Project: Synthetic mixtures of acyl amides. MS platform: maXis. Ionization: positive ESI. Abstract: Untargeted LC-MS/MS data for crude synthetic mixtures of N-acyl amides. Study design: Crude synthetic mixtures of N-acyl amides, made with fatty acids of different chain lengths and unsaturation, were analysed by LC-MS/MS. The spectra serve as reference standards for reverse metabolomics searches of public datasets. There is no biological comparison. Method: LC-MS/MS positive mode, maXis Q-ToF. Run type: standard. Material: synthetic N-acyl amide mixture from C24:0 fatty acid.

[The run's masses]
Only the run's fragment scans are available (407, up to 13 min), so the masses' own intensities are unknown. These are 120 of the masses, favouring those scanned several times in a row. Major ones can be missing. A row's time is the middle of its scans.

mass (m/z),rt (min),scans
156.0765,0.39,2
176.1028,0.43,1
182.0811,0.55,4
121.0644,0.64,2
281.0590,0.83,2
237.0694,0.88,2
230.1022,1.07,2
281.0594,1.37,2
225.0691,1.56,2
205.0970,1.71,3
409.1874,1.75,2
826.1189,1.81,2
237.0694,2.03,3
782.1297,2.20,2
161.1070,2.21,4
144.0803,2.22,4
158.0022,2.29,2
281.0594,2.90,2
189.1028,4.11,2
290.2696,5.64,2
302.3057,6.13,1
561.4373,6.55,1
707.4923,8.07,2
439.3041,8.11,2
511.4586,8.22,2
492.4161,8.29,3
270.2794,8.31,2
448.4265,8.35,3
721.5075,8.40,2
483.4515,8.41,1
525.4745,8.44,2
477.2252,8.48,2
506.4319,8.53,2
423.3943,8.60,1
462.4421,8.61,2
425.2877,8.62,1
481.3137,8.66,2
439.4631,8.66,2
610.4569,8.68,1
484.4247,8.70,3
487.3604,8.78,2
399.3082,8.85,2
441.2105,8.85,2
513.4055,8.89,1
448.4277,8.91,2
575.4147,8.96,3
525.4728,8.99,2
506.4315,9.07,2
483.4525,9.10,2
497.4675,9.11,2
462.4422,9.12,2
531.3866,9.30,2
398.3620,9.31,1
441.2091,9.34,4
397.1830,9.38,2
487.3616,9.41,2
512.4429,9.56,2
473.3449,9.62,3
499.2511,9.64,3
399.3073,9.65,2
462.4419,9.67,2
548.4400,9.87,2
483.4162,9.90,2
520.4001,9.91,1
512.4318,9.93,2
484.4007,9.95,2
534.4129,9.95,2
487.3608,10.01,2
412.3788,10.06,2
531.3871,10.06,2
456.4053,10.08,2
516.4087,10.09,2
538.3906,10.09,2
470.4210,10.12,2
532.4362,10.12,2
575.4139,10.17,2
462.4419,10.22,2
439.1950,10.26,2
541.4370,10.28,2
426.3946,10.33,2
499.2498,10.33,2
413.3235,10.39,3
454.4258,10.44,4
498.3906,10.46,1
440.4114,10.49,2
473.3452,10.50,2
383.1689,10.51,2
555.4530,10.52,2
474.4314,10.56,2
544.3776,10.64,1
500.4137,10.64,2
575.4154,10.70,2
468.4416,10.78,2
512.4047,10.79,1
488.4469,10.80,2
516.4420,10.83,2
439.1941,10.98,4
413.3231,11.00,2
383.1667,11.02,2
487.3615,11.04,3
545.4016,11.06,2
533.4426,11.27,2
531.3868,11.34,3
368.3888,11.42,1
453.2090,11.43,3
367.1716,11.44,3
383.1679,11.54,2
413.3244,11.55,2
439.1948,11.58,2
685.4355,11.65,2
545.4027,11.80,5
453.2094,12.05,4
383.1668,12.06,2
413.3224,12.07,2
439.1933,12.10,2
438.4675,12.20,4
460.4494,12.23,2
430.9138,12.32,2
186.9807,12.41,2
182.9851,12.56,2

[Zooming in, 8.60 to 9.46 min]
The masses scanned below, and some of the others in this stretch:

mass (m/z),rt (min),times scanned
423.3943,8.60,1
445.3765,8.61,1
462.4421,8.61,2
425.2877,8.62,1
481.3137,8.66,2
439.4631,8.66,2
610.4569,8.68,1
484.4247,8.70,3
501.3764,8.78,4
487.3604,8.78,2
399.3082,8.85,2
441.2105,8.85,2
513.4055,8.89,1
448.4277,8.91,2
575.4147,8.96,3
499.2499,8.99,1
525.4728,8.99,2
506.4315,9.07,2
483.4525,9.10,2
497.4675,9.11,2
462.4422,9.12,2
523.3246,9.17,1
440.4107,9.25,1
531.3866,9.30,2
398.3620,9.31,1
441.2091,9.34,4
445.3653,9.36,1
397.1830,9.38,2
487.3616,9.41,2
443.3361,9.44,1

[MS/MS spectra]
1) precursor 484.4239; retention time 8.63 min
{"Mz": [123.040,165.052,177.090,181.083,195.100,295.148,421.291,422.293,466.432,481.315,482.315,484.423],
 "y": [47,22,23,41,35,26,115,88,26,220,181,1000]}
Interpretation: Composition C29H55N3NaO+; not identified further. Another ion of the same compound would help confirm this.

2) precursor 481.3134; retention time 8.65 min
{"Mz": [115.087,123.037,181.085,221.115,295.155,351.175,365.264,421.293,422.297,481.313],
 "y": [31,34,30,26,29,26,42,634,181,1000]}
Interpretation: [M+Na]+ of C25H46O7; a weak lead is CCCCCCCCCCCCCCCC(CC(=O)OC(CO)COC(C)=O)OC(C)=O or something close to it. (p = 0.51).
Possible structures for C25H46O7 [M+Na]+ (probability):
CCCCCCCCCCCCCCCC(CC(=O)OC(CO)COC(C)=O)OC(C)=O: 16%
something else: 84%
Fragment ions:
481.313 precursor
365.264 C20H38NaO4+
351.175 C17H28NaO6+
221.115 C11H18NaO3+

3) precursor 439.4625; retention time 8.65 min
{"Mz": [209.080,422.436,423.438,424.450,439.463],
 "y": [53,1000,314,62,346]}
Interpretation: C28H59N2O+; most likely C28H58N2O as [M+H]+. No structure assigned.

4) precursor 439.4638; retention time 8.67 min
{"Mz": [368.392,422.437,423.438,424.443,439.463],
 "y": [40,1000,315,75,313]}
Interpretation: C28H59N2O+; most likely C28H58N2O as [M+H]+. No structure assigned.

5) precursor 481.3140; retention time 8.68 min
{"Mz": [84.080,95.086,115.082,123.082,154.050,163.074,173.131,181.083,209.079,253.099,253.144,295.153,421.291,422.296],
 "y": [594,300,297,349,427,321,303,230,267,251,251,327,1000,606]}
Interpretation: Precursor loses C2H4O2 to 421.291. Low-mass fragments fit 173.131 C13H17+, 154.050 C7H8NO3+, 95.086 C7H11+, 84.080 C5H10N+. Often a marker: 84.080 (lysine or pipecolate immonium); isomers are possible.

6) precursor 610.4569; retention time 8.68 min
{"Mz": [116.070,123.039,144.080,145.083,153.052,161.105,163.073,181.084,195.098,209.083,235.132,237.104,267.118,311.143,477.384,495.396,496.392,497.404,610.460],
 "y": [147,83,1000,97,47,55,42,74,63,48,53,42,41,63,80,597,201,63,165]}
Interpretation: Low-mass fragments fit 144.080 C10H10N+, 116.070 C5H10NO2+.

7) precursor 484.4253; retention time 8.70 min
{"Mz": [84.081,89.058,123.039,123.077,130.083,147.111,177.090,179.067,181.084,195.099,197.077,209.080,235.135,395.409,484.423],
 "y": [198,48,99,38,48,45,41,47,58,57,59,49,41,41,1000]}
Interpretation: Ion formula probably C29H55N3NaO+. Another ion of the same compound would help confirm this.

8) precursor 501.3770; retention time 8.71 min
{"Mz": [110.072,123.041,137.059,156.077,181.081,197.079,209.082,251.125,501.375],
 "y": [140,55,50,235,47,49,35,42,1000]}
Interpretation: Ion formula probably C31H50NO4+. The selected precursor is its M+1 isotope peak. (p = 0.57)

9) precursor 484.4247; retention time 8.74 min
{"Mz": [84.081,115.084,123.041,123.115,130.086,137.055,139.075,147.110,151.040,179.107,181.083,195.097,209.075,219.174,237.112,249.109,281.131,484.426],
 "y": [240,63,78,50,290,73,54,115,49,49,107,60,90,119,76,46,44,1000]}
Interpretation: Low-mass fragments fit 130.086 C6H12NO2+, 84.081 C5H10N+. Often a marker: 84.081 (lysine or pipecolate immonium); isomers are possible.

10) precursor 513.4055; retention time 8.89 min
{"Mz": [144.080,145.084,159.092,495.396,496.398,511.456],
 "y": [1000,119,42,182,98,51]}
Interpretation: C32H53N2O3+; most likely C32H52N2O3 as [M+H]+. No structure assigned. (p = 0.84).
Possible structures for C32H52N2O3 [M+H]+ (probability):
O=C(O)CCCCCCCCCCCCCCCCCCCCC(=O)NCCc1c[nH]c2ccccc12 (in silico): 9%
COC(=O)CCCCCCCCCCCCCCCCCCCC(=O)NCCc1c[nH]c2ccccc12 (in silico): 5%
something else: 86%
Fragment ions:
159.092 C10H11N2+
144.080 C10H10N+

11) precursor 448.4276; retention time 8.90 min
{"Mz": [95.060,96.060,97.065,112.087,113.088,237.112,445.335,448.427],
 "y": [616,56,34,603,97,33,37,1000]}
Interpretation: C28H54N3O+; most likely C28H53N3O as [M+H]+. No structure assigned. (p = 0.99). Class: Fatty Acyls.
Fragment ions:
448.427 precursor
112.087 C5H10N3+
95.060 C5H7N2+

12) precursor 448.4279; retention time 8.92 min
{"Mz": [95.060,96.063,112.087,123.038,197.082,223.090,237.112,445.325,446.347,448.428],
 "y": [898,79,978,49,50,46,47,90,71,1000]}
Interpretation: Low-mass fragments fit 112.087 C5H10N3+, 95.060 C5H7N2+.

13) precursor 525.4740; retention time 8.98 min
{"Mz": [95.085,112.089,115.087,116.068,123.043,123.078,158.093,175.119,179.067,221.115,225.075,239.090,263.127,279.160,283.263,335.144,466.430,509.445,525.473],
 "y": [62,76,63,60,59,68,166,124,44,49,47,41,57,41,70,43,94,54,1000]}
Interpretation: C30H61N4O3+; most likely C30H60N4O3 as [M+H]+. No structure assigned. (p = 0.73). Class: Carboxylic acids and derivatives.
Fragment ions:
525.473 precursor
283.263 C18H35O2+
158.093 C6H12N3O2+
123.078 C6H9N3+•
115.087 C5H11N2O+
95.085 C7H11+

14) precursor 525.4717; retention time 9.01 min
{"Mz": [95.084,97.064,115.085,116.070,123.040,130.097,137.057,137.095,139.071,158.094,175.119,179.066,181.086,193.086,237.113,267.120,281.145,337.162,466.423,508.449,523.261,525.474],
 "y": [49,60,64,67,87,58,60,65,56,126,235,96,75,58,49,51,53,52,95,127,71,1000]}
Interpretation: Ion formula probably C30H61N4O3+. (p = 0.56).
Fragment ions:
525.474 precursor
466.423 C29H56NO3+
193.086 C11H13O3+
175.119 C6H15N4O2+
137.095 C9H13O+
137.057 C6H7N3O+•
130.097 C5H12N3O+
116.070 C5H10NO2+
115.085 C5H11N2O+
97.064 C6H9O+

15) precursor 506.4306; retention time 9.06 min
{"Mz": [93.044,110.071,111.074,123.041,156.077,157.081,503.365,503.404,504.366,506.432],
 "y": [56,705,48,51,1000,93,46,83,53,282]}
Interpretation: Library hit: CCCCCCCCCCCCCCCCCCCCCCCC(=O)NC(Cc1ncc[nH]1)C(=O)O; C30H55N3O3; [M+H]+. Chain, branch and double-bond positions are not determined.
Fragment ions:
506.432 precursor
110.071 C5H8N3+
93.044 C5H5N2+

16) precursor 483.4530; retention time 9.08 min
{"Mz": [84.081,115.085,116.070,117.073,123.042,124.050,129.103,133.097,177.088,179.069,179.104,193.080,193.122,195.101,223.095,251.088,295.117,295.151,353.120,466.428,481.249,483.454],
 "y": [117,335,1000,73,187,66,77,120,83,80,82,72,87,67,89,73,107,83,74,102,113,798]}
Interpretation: Low-mass fragments fit 133.097 C5H13N2O2+, 124.050 C5H6N3O+, 116.070 C5H10NO2+.

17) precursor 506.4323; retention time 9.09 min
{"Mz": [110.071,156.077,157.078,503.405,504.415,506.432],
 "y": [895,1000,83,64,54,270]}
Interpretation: C30H55N3O3, [M+H]+, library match (level 2). SMILES CCCCCCCCCCCCCCCCCCCCCCCC(=O)NC(Cc1ncc[nH]1)C(=O)O Chain isomers are possible.
Fragment ions:
506.432 precursor
156.077 C6H10N3O2+
110.071 C5H8N3+

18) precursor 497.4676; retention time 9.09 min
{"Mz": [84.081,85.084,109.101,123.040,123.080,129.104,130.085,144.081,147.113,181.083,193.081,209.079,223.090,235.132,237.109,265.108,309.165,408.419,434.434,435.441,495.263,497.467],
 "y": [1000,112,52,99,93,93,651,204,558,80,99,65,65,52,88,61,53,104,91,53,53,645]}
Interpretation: [M+H]+ of C30H60N2O3; a weak lead is Lys-C24:0, CCCCCCCCCCCCCCCCCCCCCCCC(=O)NC(CCCCN)C(=O)O or something close to it. The candidate was generated in silico. (p = 0.61). Class: Carboxylic acids and derivatives.
Fragment ions:
497.467 precursor
434.434 C29H56NO+
408.419 C27H54NO+
147.113 C6H15N2O2+
144.081 C10H10N+
130.085 C6H12NO2+
123.080 C8H11O+
109.101 C8H13+
84.081 C5H10N+

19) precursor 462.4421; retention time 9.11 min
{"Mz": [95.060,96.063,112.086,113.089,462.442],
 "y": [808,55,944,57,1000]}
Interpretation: Composition C29H56N3O+; not identified further. (p = 1.00). Class: Fatty Acyls.
Fragment ions:
462.442 precursor
112.086 C5H10N3+
95.060 C5H7N2+

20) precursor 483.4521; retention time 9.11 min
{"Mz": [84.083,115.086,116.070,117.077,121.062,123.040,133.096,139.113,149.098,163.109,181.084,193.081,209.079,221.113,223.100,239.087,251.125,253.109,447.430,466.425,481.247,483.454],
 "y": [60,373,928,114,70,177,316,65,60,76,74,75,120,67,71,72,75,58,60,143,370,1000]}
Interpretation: Neutral formula C29H58N2O3 ([M+H]+); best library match Ornithine-C24:0, SMILES CCCCCCCCCCCCCCCCCCCCCCCC(=O)NC(CCCN)C(=O)O. Chain isomers are possible.
Fragment ions:
483.454 precursor
466.425 C29H56NO3+
447.430 C29H55N2O+
133.096 C5H13N2O2+
116.070 C5H10NO2+
115.086 C5H11N2O+

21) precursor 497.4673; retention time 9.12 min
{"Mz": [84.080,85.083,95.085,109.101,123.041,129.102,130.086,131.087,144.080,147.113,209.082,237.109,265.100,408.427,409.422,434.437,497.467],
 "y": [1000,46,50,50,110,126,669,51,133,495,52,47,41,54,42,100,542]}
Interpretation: C30H60N2O3, seen as [M+H]+. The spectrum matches Lys-C24:0, CCCCCCCCCCCCCCCCCCCCCCCC(=O)NC(CCCCN)C(=O)O (MSI level 2). The spectrum does not place double bonds or branches.
Fragment ions:
497.467 precursor
147.113 C6H15N2O2+
144.080 C10H10N+
130.086 C6H12NO2+
129.102 C6H13N2O+
109.101 C8H13+
95.085 C7H11+
84.080 C5H10N+

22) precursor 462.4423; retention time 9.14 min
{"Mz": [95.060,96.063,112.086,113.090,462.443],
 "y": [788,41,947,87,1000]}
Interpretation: Composition C29H56N3O+; not identified further. (p = 1.00). Class: Fatty Acyls.
Fragment ions:
462.443 precursor
112.086 C5H10N3+
95.060 C5H7N2+

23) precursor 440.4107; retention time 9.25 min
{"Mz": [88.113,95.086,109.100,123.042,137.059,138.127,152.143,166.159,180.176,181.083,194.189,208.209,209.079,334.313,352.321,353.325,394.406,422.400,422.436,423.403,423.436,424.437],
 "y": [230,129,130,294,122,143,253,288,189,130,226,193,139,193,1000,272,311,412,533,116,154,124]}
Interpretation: Ion formula probably C27H54NO3+.

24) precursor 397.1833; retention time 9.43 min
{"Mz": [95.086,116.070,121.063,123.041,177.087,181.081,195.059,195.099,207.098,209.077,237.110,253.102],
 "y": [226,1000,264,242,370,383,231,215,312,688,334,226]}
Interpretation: Ion formula probably C18H30NaO8+. The call may need more than this one scan.

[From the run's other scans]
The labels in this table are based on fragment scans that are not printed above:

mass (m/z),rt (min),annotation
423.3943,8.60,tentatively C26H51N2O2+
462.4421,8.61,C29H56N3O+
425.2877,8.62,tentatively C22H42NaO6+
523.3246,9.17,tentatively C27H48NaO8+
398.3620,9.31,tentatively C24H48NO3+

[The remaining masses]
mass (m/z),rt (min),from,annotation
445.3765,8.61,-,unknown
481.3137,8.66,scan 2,"tentatively CCCCCCCCCCCCCCCC(CC(=O)OC(CO)COC(C)=O)OC(C)=O or an isomer, C25H46O7 [M+Na]+"
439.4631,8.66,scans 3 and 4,probably C28H58N2O [M+H]+
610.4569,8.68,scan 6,unknown
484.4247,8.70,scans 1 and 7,probably C29H55N3NaO+
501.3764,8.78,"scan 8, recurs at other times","perhaps an isotope peak of C31H50NO4+ (perhaps background, or a peak's tail)"
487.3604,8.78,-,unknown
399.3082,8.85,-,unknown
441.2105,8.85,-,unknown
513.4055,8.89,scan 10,probably C32H52N2O3 [M+H]+
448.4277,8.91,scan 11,probably C28H53N3O [M+H]+
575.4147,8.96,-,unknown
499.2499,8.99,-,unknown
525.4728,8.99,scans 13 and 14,probably C30H60N4O3 [M+H]+
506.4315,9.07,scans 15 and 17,"putatively CCCCCCCCCCCCCCCCCCCCCCCC(=O)NC(Cc1ncc[nH]1)C(=O)O or an isomer, C30H55N3O3 [M+H]+"
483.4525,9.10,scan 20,"putatively Ornithine-C24:0 or an isomer, C29H58N2O3 [M+H]+"
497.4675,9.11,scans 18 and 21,"putatively Lys-C24:0 or an isomer, C30H60N2O3 [M+H]+"
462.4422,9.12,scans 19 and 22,C29H56N3O+
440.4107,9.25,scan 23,tentatively C27H54NO3+
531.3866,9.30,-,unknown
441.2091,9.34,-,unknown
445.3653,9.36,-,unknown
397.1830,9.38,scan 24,tentatively C18H30NaO8+
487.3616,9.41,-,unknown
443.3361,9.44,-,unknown